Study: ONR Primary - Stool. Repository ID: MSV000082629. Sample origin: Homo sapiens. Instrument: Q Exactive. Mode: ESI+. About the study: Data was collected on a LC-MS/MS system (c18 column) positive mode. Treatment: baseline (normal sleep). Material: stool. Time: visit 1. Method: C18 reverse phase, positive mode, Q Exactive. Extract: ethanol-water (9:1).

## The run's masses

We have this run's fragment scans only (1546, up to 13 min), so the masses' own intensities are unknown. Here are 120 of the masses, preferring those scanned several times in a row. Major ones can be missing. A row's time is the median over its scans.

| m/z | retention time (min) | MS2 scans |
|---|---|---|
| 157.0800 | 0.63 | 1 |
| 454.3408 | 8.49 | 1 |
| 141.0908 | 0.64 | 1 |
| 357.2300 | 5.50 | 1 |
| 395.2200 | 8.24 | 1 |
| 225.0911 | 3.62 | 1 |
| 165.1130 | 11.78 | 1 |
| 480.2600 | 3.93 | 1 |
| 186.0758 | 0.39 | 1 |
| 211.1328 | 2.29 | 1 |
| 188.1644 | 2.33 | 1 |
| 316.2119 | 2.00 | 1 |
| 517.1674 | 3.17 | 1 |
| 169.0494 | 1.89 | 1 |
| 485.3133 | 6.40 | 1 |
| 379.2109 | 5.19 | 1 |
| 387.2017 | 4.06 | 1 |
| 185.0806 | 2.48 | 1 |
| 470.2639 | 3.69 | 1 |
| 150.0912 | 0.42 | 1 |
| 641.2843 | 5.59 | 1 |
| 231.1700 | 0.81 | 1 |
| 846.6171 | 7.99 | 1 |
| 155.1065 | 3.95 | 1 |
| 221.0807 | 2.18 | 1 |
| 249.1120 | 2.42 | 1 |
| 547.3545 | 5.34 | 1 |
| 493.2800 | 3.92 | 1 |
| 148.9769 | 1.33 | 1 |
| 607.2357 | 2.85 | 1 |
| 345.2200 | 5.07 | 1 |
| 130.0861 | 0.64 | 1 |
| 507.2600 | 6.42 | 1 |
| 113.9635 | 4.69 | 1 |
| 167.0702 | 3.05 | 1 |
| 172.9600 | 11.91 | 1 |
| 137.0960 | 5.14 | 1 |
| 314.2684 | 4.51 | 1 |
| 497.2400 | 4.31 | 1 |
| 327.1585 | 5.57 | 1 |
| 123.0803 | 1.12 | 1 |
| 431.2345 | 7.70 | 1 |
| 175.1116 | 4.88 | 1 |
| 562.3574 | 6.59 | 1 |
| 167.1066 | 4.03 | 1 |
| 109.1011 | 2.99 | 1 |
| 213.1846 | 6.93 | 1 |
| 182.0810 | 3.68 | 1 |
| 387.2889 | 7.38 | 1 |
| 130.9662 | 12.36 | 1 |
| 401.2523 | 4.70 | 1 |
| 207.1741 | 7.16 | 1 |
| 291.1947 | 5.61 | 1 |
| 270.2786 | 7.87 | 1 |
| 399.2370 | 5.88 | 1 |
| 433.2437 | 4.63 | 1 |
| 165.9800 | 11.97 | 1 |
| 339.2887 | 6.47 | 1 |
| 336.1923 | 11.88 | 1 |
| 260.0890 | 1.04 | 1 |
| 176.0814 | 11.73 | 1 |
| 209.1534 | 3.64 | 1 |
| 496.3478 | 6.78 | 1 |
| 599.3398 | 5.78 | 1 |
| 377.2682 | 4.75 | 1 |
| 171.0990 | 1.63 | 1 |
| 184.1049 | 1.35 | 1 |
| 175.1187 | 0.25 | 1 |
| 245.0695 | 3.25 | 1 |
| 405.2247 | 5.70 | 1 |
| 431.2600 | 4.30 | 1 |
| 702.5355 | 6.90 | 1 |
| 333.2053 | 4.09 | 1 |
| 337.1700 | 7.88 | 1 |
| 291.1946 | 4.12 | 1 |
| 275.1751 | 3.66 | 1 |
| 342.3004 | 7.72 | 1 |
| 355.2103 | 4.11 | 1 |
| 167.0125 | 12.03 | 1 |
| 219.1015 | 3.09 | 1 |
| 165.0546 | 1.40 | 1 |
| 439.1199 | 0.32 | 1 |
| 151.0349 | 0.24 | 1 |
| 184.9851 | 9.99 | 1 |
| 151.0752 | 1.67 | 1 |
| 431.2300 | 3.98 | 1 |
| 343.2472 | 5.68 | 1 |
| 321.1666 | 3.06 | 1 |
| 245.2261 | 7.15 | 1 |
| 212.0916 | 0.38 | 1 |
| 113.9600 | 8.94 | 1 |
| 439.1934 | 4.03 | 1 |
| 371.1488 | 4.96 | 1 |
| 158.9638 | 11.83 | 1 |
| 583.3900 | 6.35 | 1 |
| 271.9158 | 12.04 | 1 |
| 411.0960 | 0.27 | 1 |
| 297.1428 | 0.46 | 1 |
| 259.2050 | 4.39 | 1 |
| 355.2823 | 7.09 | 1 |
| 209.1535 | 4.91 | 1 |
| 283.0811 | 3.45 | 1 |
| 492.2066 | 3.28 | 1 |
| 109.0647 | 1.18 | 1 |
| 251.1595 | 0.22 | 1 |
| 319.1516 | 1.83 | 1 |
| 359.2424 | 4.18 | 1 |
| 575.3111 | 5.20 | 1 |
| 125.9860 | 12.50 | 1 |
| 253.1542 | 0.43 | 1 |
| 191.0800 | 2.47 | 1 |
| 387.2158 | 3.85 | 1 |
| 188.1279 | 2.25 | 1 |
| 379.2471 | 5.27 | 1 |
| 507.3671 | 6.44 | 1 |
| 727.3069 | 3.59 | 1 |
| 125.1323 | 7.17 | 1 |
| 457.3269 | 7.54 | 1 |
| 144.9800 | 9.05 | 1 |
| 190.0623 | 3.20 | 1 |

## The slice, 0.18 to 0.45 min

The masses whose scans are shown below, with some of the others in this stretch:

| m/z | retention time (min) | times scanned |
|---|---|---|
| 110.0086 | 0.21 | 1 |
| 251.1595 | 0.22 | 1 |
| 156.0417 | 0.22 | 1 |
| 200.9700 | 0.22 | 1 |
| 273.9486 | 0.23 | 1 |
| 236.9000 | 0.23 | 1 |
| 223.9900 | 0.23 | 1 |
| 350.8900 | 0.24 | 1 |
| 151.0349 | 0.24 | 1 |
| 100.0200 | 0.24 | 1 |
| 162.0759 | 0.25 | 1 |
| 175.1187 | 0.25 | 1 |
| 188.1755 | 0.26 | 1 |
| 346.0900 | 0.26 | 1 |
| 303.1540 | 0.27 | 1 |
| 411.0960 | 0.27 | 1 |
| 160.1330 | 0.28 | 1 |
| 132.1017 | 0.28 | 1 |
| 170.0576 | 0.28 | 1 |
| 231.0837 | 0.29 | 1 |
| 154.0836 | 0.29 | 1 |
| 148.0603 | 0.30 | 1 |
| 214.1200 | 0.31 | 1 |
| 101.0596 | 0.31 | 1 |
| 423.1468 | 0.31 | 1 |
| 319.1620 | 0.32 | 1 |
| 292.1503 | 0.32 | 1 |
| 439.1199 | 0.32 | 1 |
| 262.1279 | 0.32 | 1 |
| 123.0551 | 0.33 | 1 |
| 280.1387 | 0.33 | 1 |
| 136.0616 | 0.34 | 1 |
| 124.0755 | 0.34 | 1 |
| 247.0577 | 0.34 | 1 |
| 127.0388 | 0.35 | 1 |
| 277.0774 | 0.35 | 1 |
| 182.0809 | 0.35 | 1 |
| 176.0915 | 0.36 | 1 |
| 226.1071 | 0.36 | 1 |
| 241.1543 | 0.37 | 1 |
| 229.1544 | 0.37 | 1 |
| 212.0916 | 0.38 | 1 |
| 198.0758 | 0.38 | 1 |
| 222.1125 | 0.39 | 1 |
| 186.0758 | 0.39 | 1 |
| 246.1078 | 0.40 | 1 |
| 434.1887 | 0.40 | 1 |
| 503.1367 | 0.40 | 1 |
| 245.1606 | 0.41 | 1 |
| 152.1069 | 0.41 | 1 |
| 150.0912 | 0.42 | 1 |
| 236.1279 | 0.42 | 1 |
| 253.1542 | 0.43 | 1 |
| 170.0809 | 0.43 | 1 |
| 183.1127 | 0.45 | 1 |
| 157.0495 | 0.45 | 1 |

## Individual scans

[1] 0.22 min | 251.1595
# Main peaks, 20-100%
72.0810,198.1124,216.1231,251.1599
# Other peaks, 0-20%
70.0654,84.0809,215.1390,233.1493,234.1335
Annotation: Ion C10H23N2O5+, likely [M+H]+ of C10H22N2O5; structure open. Likely class: Organooxygen compounds.
Fragment ions: 70.0654 C4H8N+; 72.0810 C4H10N+; 84.0809 C5H10N+; 198.1124 C10H16NO3+ (loss of 2 H2O + NH3); 215.1390 C10H19N2O3+ (loss of 2 H2O); 216.1231 C10H18NO4+ (loss of H2O + NH3); 233.1493 C10H21N2O4+ (loss of H2O); 234.1335 C10H20NO5+ (loss of NH3); 251.1599 C10H23N2O5+ precursor
Possible structures for C10H22N2O5 [M+H]+ (probability): NCCCCNCC(=O)C(O)C(O)C(O)CO (in silico), p=5%; NCCCCNC1C(O)OC(CO)C(O)C1O (in silico), p=4%; NCCCCNCC1(O)OC(CO)C(O)C1O (in silico), p=4%; NCCCCNC(C=O)C(O)C(O)C(O)CO (in silico), p=3%; something else, p=84%

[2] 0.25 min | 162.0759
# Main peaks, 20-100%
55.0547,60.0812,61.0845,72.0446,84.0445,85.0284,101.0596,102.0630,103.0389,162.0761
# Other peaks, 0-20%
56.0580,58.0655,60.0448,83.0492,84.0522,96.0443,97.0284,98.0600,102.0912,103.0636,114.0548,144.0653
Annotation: Composition C6H12NO4+; not identified further.
Fragment ions: 55.0547 C4H7+; 58.0655 C3H8N+; 60.0448 C2H6NO+; 60.0812 C3H10N+; 72.0446 C3H6NO+ (loss of C3H6O3); 83.0492 C5H7O+ (loss of CH5NO3); 84.0445 C4H6NO+ (loss of C2H6O3); 85.0284 C4H5O2+ (loss of C2H7NO2); 96.0443 C5H6NO+; 97.0284 C5H5O2+; 98.0600 C5H8NO+ (loss of CH2O2 + H2O); 101.0596 C5H9O2+ (loss of CH3NO2); 103.0389 C4H7O3+ (loss of C2H5NO); 114.0548 C5H8NO2+ (loss of CH4O2); 144.0653 C6H10NO3+ (loss of H2O); 162.0761 C6H12NO4+ precursor
Possible structures for C6H13NO5 [M+H-H2O]+ (probability): Glucosamine, NC1C(O)OC(CO)C(O)C1O, p=11%; 2-amino-6-(hydroxymethyl)oxane-3,4,5-triol, NC1OC(CO)C(O)C(O)C1O, p=9%; 3-amino-3-deoxy-glucopyranose, NC1C(O)C(O)OC(CO)C1O, p=4%; something else, p=76%

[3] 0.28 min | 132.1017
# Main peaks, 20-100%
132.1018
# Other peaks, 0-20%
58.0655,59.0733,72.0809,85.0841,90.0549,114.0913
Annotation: Composition C6H14NO2+; not identified further.
Fragment ions: 58.0655 C3H8N+ (loss of C3H6O2); 72.0809 C4H10N+ (loss of C2H4O2); 90.0549 C3H8NO2+ (loss of C3H6); 114.0913 C6H12NO+ (loss of H2O); 132.1018 C6H14NO2+ precursor

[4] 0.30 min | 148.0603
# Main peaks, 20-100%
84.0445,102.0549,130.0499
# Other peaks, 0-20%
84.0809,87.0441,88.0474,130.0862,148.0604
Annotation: Formula C5H9NO4, ion [M+H]+. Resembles glutamic acid (NC(CCC(=O)O)C(=O)O) but not peak for peak; possibly an isomer.
Fragment ions: 84.0445 C4H6NO+ (loss of CH2O2 + H2O); 102.0549 C4H8NO2+ (loss of CH2O2); 130.0499 C5H8NO3+ (loss of H2O); 148.0604 C5H10NO4+ precursor

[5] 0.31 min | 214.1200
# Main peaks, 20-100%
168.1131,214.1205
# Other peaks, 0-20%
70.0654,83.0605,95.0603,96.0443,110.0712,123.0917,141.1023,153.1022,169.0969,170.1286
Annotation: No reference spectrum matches. No confident formula. Low-mass fragments fit 170.1286 C8H16N3O+, 169.0969 C8H13N2O2+, 168.1131 C8H14N3O+, 153.1022 C8H13N2O+, 123.0917 C7H11N2+, 110.0712 C5H8N3+, 96.0443 C5H6NO+, 95.0603 C5H7N2+, 83.0605 C4H7N2+, 70.0654 C4H8N+.

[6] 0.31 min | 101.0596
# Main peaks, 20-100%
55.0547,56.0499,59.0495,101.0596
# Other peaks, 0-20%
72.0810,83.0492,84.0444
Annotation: Ion C5H9O2+, likely [M+H]+ of C5H8O2; structure open.
Fragment ions: 55.0547 C4H7+ (loss of CH2O2); 59.0495 C3H7O+ (loss of C2H2O); 83.0492 C5H7O+ (loss of H2O); 101.0596 C5H9O2+ precursor
Possible structures for C5H8O2 [M+H]+ (probability): 5-valerolactone, O=C1CCCCO1, p=25%; 4-pentenoic acid, C=CCCC(=O)O, p=5%; Gamma-Valerolactone, CC1CCC(=O)O1, p=5%; Glutaraldehyde, O=CCCCC=O, p=3%; something else, p=62%

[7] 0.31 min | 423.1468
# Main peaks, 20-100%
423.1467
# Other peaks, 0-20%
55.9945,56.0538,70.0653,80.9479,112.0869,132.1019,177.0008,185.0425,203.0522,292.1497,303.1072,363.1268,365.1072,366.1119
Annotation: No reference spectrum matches. No confident formula. Precursor loses C2H4O2 to 363.1268. Low-mass fragments fit 132.1019 C6H14NO2+, 112.0869 C5H10N3+, 70.0653 C4H8N+. Possible markers: 70.0653 (proline immonium).

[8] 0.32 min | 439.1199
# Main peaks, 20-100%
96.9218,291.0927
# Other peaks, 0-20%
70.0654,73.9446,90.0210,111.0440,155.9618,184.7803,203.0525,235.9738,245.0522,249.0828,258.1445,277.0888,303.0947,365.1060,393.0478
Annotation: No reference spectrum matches. No confident formula. Low-mass fragments fit 111.0440 C6H7O2+, 70.0654 C4H8N+.

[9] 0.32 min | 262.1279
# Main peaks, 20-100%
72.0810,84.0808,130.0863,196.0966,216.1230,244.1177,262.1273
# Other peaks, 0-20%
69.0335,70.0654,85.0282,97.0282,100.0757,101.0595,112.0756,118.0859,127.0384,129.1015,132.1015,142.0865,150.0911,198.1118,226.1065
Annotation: Composition C11H20NO6+; not identified further.
Fragment ions: 69.0335 C4H5O+; 70.0654 C4H8N+; 72.0810 C4H10N+; 84.0808 C5H10N+; 85.0282 C4H5O2+; 97.0282 C5H5O2+; 100.0757 C5H10NO+; 101.0595 C5H9O2+; 112.0756 C6H10NO+; 118.0859 C5H12NO2+; 127.0384 C6H7O3+; 130.0863 C6H12NO2+; 132.1015 C6H14NO2+; 142.0865 C7H12NO2+; 150.0911 C9H12NO+; 196.0966 C10H14NO3+; 198.1118 C10H16NO3+ (loss of CH2O2 + H2O); 216.1230 C10H18NO4+ (loss of CH2O2); 226.1065 C11H16NO4+ (loss of 2 H2O); 244.1177 C11H18NO5+ (loss of H2O); 262.1273 C11H20NO6+ precursor

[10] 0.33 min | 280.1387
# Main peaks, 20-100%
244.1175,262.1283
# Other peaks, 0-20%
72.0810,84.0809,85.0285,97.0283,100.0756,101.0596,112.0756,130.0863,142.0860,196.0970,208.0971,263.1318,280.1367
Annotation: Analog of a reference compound (CC(CO)NC(C=O)C(O)C(O)C(O)CO); mass difference +42.0106, +C2H2O. Formula C11H21NO7, [M+H]+. The link is tentative.
Fragment ions: 84.0809 C5H10N+; 85.0285 C4H5O2+; 97.0283 C5H5O2+; 100.0756 C5H10NO+; 112.0756 C6H10NO+; 130.0863 C6H12NO2+; 142.0860 C7H12NO2+; 196.0970 C10H14NO3+; 208.0971 C11H14NO3+; 244.1175 C11H18NO5+ (loss of 2 H2O); 262.1283 C11H20NO6+ (loss of H2O); 280.1367 C11H22NO7+ precursor

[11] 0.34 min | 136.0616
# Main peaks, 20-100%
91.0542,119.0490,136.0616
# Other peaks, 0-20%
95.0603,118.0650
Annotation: Composition C5H6N5+; not identified further.

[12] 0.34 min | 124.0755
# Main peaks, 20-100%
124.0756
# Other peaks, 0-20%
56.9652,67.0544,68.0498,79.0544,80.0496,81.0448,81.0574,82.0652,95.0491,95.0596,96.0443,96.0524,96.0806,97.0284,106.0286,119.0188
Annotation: Composition C7H10NO+; not identified further. May be an in-source fragment.
Fragment ions: 67.0544 C5H7+ (loss of C2H3NO); 68.0498 C4H6N+ (loss of C3H4O); 79.0544 C6H7+ (loss of CH3NO); 80.0496 C5H6N+ (loss of C2H4O); 82.0652 C5H8N+ (loss of C2H2O); 95.0491 C6H7O+ (loss of CH3N); 96.0443 C5H6NO+ (loss of C2H4); 96.0806 C6H10N+ (loss of CO); 124.0756 C7H10NO+ precursor

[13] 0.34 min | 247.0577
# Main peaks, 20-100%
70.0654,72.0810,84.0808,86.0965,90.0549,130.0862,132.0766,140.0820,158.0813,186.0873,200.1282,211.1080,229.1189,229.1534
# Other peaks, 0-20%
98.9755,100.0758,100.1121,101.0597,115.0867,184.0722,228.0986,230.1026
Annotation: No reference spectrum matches. No confident formula. Low-mass fragments fit 158.0813 C7H12NO3+, 140.0820 C6H10N3O+, 130.0862 C6H12NO2+, 115.0867 C5H11N2O+, 101.0597 C5H9O2+, 100.0758 C5H10NO+, 90.0549 C3H8NO2+, 86.0965 C5H12N+, 84.0808 C5H10N+, 72.0810 C4H10N+, 70.0654 C4H8N+. Possible markers: 84.0808 (lysine or pipecolate immonium), 70.0654 (proline immonium).

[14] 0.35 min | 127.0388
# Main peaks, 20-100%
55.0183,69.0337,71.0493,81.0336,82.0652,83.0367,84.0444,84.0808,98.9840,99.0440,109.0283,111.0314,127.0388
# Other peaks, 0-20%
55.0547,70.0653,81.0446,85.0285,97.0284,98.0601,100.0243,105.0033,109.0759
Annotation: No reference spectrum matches. No confident formula. Precursor loses H2O to 109.0283, CO to 99.0440, CH2O to 97.0284, CH2O2 to 81.0336. Low-mass fragments fit 109.0283 C6H5O2+, 99.0440 C5H7O2+, 97.0284 C5H5O2+, 85.0285 C4H5O2+, 81.0446 C4H5N2+, 81.0336 C5H5O+, 71.0493 C4H7O+, 69.0337 C4H5O+, 55.0547 C4H7+, 55.0183 C3H3O+.

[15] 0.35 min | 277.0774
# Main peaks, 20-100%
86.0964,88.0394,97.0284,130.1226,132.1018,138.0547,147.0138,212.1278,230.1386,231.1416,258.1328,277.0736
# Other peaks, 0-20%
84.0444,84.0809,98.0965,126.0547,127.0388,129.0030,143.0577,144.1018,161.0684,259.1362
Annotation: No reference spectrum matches. No confident formula. Low-mass fragments fit 138.0547 C7H8NO2+, 126.0547 C6H8NO2+, 88.0394 C3H6NO2+, 84.0809 C5H10N+, 84.0444 C4H6NO+.

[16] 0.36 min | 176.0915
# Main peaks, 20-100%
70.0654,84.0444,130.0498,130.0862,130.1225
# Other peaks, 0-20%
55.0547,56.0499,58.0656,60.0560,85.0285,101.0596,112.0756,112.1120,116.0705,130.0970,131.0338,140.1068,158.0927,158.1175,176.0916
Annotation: Ion C7H14NO4+, likely [M+H]+ of C7H13NO4; structure open. Likely class: Carboxylic acids and derivatives.
Fragment ions: 55.0547 C4H7+; 56.0499 C3H6N+; 58.0656 C3H8N+; 70.0654 C4H8N+; 84.0444 C4H6NO+ (loss of C3H8O3); 85.0285 C4H5O2+ (loss of C3H9NO2); 101.0596 C5H9O2+ (loss of C2H5NO2); 112.0756 C6H10NO+ (loss of CH2O2 + H2O); 116.0705 C5H10NO2+ (loss of C2H4O2); 130.0498 C5H8NO3+ (loss of C2H6O); 130.0862 C6H12NO2+ (loss of CH2O2); 131.0338 C5H7O4+ (loss of C2H7N); 176.0916 C7H14NO4+ precursor

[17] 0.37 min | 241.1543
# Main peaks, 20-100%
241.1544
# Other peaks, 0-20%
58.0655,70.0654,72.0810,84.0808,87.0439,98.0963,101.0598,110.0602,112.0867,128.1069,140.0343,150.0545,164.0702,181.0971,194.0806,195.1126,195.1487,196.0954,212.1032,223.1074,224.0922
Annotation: Composition C12H21N2O3+; not identified further.
Fragment ions: 58.0655 C3H8N+; 70.0654 C4H8N+; 72.0810 C4H10N+; 84.0808 C5H10N+; 87.0439 C4H7O2+; 98.0963 C6H12N+; 101.0598 C5H9O2+; 110.0602 C6H8NO+; 128.1069 C7H14NO+; 140.0343 C6H6NO3+; 164.0702 C9H10NO2+; 181.0971 C9H13N2O2+ (loss of C3H8O); 195.1126 C10H15N2O2+ (loss of C2H6O); 195.1487 C11H19N2O+ (loss of CH2O2); 241.1544 C12H21N2O3+ precursor

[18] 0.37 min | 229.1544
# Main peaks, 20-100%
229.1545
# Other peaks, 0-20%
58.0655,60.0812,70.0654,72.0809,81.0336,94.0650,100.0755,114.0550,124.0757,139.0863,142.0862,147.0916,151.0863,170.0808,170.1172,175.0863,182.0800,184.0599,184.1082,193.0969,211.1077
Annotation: Tentatively Tmap, CC(C(=O)N1CCCC1C(=O)[O-])[N+](C)(C)C (C11H21N2O3, [M]+). Likely class: Carboxylic acids and derivatives.
Fragment ions: 58.0655 C3H8N+; 60.0812 C3H10N+; 70.0654 C4H8N+; 72.0809 C4H10N+; 81.0336 C5H5O+; 94.0650 C6H8N+; 100.0755 C5H10NO+; 114.0550 C5H8NO2+; 124.0757 C7H10NO+; 139.0863 C7H11N2O+ (loss of C4H10O2); 142.0862 C7H12NO2+ (loss of C4H9NO); 147.0916 C9H11N2+; 151.0863 C8H11N2O+; 170.0808 C8H12NO3+ (loss of C3H9N); 170.1172 C9H16NO2+ (loss of C2H5NO); 229.1545 C11H21N2O3+ precursor
Possible structures for C11H20N2O3 [M]+ (probability): Tmap, CC(C(=O)N1CCCC1C(=O)[O-])[N+](C)(C)C, p=66%; something else, p=34%

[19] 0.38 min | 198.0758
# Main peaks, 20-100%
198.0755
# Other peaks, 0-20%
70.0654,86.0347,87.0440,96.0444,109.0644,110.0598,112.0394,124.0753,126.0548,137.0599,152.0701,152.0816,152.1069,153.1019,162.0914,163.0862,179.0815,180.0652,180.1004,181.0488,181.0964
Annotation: Ion C9H12NO4+, likely [M+H]+ of C9H11NO4; structure open.
Fragment ions: 70.0654 C4H8N+; 87.0440 C4H7O2+; 96.0444 C5H6NO+; 109.0644 C7H9O+ (loss of C2H3NO3); 110.0598 C6H8NO+ (loss of C3H4O3); 112.0394 C5H6NO2+ (loss of C4H6O2); 124.0753 C7H10NO+ (loss of C2H2O3); 126.0548 C6H8NO2+ (loss of C3H4O2); 137.0599 C8H9O2+ (loss of CH3NO2); 152.0701 C8H10NO2+ (loss of CH2O2); 180.0652 C9H10NO3+ (loss of H2O); 181.0488 C9H9O4+ (loss of NH3); 198.0755 C9H12NO4+ precursor
Possible structures for C9H11NO4 [M+H]+ (probability): dopa, NC(Cc1ccc(O)c(O)c1)C(=O)O, p=8%; O=C1C(O)CC2OCC3=CCOC3N12, p=4%; something else, p=88%

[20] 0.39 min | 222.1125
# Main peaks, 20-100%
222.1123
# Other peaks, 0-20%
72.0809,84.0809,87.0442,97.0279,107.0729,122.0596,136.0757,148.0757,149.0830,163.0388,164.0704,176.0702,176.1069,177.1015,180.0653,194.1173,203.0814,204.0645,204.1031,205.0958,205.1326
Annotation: Ion C12H16NO3+, likely [M+H]+ of C12H15NO3; structure open.
Fragment ions: 72.0809 C4H10N+; 84.0809 C5H10N+; 87.0442 C4H7O2+; 97.0279 C5H5O2+; 122.0596 C7H8NO+; 136.0757 C8H10NO+ (loss of C4H6O2); 148.0757 C9H10NO+ (loss of C3H6O2); 163.0388 C9H7O3+ (loss of C3H9N); 164.0704 C9H10NO2+ (loss of C3H6O); 176.0702 C10H10NO2+ (loss of C2H6O); 176.1069 C11H14NO+ (loss of CH2O2); 180.0653 C9H10NO3+ (loss of C3H6); 194.1173 C11H16NO2+ (loss of CO); 222.1123 C12H16NO3+ precursor

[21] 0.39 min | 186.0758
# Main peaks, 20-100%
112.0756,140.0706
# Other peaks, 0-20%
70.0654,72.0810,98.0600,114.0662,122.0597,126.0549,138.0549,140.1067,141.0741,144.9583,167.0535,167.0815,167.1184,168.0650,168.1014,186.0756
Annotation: Composition C8H12NO4+; not identified further.
Fragment ions: 70.0654 C4H8N+; 72.0810 C4H10N+; 98.0600 C5H8NO+ (loss of C3H4O3); 112.0756 C6H10NO+ (loss of C2H2O3); 122.0597 C7H8NO+ (loss of CH2O2 + H2O); 126.0549 C6H8NO2+ (loss of C2H4O2); 138.0549 C7H8NO2+ (loss of CH4O2); 140.0706 C7H10NO2+ (loss of CH2O2); 168.0650 C8H10NO3+ (loss of H2O); 186.0756 C8H12NO4+ precursor

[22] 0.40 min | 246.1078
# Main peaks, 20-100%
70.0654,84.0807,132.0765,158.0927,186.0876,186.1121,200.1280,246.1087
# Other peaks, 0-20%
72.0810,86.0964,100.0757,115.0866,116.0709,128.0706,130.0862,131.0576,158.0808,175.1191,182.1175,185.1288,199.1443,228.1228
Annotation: Composition C9H16N3O5+; not identified further. This scan alone may not settle the call.
Fragment ions: 70.0654 C4H8N+; 72.0810 C4H10N+; 84.0807 C5H10N+; 86.0964 C5H12N+; 100.0757 C5H10NO+; 115.0866 C5H11N2O+; 116.0709 C5H10NO2+; 128.0706 C6H10NO2+; 130.0862 C6H12NO2+; 132.0765 C4H10N3O2+; 158.0808 C7H12NO3+ (loss of C2H4N2O2); 158.0927 C6H12N3O2+ (loss of C3H4O3); 186.0876 C7H12N3O3+ (loss of C2H4O2); 246.1087 C9H16N3O5+ precursor

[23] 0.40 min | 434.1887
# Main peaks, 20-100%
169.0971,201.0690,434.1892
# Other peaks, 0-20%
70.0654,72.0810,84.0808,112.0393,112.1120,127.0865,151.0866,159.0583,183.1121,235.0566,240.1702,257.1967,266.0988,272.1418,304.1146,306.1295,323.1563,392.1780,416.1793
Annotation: Ion C17H32N5O4S2+, likely [M+H]+ of C17H31N5O4S2; structure open.
Fragment ions: 70.0654 C4H8N+; 72.0810 C4H10N+; 84.0808 C5H10N+; 112.0393 C5H6NO2+; 112.1120 C7H14N+; 127.0865 C6H11N2O+; 151.0866 C8H11N2O+; 159.0583 C6H11N2OS+; 169.0971 C8H13N2O2+; 183.1121 C9H15N2O2+; 240.1702 C12H22N3O2+; 257.1967 C12H25N4O2+; 266.0988 C9H20N3O2S2+; 272.1418 C12H22N3O2S+; 304.1146 C12H22N3O2S2+; 306.1295 C12H24N3O2S2+; 323.1563 C12H27N4O2S2+; 392.1780 C15H30N5O3S2+ (loss of C2H2O); 416.1793 C17H30N5O3S2+ (loss of H2O); 434.1892 C17H32N5O4S2+ precursor

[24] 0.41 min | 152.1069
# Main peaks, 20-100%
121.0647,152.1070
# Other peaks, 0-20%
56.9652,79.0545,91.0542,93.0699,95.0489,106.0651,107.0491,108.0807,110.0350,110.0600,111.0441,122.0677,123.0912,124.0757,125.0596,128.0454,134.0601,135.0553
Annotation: Ion C9H14NO+, likely [M+H]+ of C9H13NO; structure open.
Fragment ions: 79.0545 C6H7+ (loss of C3H7NO); 91.0542 C7H7+ (loss of C2H7NO); 93.0699 C7H9+ (loss of C2H5NO); 95.0489 C6H7O+ (loss of C3H7N); 106.0651 C7H8N+ (loss of C2H6O); 107.0491 C7H7O+ (loss of C2H7N); 108.0807 C7H10N+ (loss of C2H4O); 110.0600 C6H8NO+ (loss of C3H6); 121.0647 C8H9O+ (loss of CH5N); 124.0757 C7H10NO+ (loss of C2H4); 152.1070 C9H14NO+ precursor
Possible structures for C9H13NO [M+H]+ (probability): N-Methyltyramine, CNCCc1ccc(O)cc1, p=10%; something else, p=90%

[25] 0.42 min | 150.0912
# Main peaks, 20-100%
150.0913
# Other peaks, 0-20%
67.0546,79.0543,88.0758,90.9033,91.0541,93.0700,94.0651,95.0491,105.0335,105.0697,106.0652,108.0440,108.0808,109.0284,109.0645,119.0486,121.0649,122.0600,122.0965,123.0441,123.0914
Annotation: Composition C9H12NO+; not identified further.
Fragment ions: 67.0546 C5H7+ (loss of C4H5NO); 79.0543 C6H7+ (loss of C3H5NO); 91.0541 C7H7+ (loss of C2H5NO); 93.0700 C7H9+ (loss of C2H3NO); 94.0651 C6H8N+ (loss of C3H4O); 95.0491 C6H7O+ (loss of C3H5N); 105.0335 C7H5O+ (loss of C2H7N); 105.0697 C8H9+ (loss of CH3NO); 106.0652 C7H8N+ (loss of C2H4O); 108.0440 C6H6NO+ (loss of C3H6); 108.0808 C7H10N+ (loss of C2H2O); 109.0645 C7H9O+ (loss of C2H3N); 119.0486 C8H7O+ (loss of CH5N); 121.0649 C8H9O+ (loss of CH3N); 122.0600 C7H8NO+ (loss of C2H4); 122.0965 C8H12N+ (loss of CO); 150.0913 C9H12NO+ precursor

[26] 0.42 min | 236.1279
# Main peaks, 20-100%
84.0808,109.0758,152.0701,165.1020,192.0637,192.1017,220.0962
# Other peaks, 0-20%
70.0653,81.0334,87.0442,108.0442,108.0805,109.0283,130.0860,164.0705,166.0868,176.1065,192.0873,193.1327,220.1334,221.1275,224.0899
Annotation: Tentative composition C13H18NO3+.
Fragment ions: 70.0653 C4H8N+; 81.0334 C5H5O+; 84.0808 C5H10N+; 87.0442 C4H7O2+; 108.0442 C6H6NO+; 108.0805 C7H10N+; 109.0283 C6H5O2+; 130.0860 C6H12NO2+; 152.0701 C8H10NO2+ (loss of C5H8O); 164.0705 C9H10NO2+ (loss of C4H8O); 166.0868 C9H12NO2+ (loss of C4H6O); 176.1065 C11H14NO+ (loss of C2H4O2); 192.1017 C11H14NO2+ (loss of C2H4O); 220.0962 C12H14NO3+ (loss of CH4)

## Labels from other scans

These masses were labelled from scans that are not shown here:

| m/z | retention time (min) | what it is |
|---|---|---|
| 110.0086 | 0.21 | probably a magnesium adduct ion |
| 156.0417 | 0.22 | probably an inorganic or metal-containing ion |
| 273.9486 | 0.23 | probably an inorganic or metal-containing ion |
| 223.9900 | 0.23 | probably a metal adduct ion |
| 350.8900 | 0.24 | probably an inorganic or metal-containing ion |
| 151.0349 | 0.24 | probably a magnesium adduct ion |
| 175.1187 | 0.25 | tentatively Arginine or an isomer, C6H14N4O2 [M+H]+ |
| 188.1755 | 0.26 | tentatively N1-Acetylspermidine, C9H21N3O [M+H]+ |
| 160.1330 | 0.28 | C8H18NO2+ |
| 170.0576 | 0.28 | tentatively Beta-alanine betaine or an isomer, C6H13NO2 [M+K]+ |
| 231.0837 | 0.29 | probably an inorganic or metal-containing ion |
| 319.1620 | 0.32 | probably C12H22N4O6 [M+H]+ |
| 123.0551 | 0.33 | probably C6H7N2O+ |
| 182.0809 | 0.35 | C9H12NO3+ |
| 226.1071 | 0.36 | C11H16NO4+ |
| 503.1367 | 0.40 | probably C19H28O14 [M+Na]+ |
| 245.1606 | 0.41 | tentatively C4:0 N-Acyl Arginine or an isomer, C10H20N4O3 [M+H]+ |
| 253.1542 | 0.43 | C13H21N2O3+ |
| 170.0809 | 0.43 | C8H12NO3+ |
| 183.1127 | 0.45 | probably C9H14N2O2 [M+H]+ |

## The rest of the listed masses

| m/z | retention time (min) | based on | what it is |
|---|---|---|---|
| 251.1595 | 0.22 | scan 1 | probably C10H22N2O5 [M+H]+ |
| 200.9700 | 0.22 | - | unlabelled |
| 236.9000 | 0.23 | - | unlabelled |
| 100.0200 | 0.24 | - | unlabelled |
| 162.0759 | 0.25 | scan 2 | C6H12NO4+ |
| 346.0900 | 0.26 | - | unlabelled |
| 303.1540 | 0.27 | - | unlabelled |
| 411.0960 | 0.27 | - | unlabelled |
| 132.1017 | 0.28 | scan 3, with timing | probably [M+H]+ of the molecule that gives 170.0576 (tentatively Beta-alanine betaine or an isomer) |
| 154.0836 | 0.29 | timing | probably [M+Na]+ of the molecule that gives 170.0576 (tentatively Beta-alanine betaine or an isomer) |
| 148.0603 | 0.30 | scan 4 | tentatively glutamic acid or an isomer, C5H9NO4 [M+H]+ |
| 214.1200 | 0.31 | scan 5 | unlabelled |
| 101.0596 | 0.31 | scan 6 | probably C5H8O2 [M+H]+ |
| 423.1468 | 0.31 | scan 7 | unlabelled |
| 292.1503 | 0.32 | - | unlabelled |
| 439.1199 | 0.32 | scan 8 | unlabelled |
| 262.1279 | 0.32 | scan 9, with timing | probably [M+H-H2O]+ of the molecule that gives 280.1387 (C11H21NO7) |
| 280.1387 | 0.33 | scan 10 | probably C11H21NO7 [M+H]+ |
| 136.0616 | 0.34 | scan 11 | probably C5H6N5+ |
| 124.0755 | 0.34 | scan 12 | C7H10NO+ |
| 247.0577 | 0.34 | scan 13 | unlabelled |
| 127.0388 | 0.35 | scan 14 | unlabelled |
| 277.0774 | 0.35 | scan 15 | unlabelled |
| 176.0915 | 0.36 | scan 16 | probably C7H13NO4 [M+H]+ |
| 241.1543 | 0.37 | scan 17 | C12H21N2O3+ |
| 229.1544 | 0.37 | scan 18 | tentatively Tmap, C11H21N2O3 [M]+ |
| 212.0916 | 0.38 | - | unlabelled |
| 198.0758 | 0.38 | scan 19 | probably C9H11NO4 [M+H]+ |
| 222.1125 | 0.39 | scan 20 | probably C12H15NO3 [M+H]+ |
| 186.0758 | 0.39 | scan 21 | C8H12NO4+ |
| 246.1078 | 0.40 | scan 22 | probably C9H16N3O5+ |
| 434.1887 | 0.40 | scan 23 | probably C17H31N5O4S2 [M+H]+ |
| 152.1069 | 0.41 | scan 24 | probably C9H13NO [M+H]+ |
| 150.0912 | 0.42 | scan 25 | C9H12NO+ |
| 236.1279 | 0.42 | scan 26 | tentatively C13H18NO3+ |
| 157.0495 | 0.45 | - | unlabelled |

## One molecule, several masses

- At 0.28 min, 3 masses probably come from one molecule, tentatively Beta-alanine betaine or an isomer (C6H13NO2): 170.0576 [M+K]+, 132.1017 [M+H]+ and 154.0836 [M+Na]+.
- At 0.33 min, 2 masses probably come from one molecule, C11H21NO7: 280.1387 [M+H]+ and 262.1279 [M+H-H2O]+.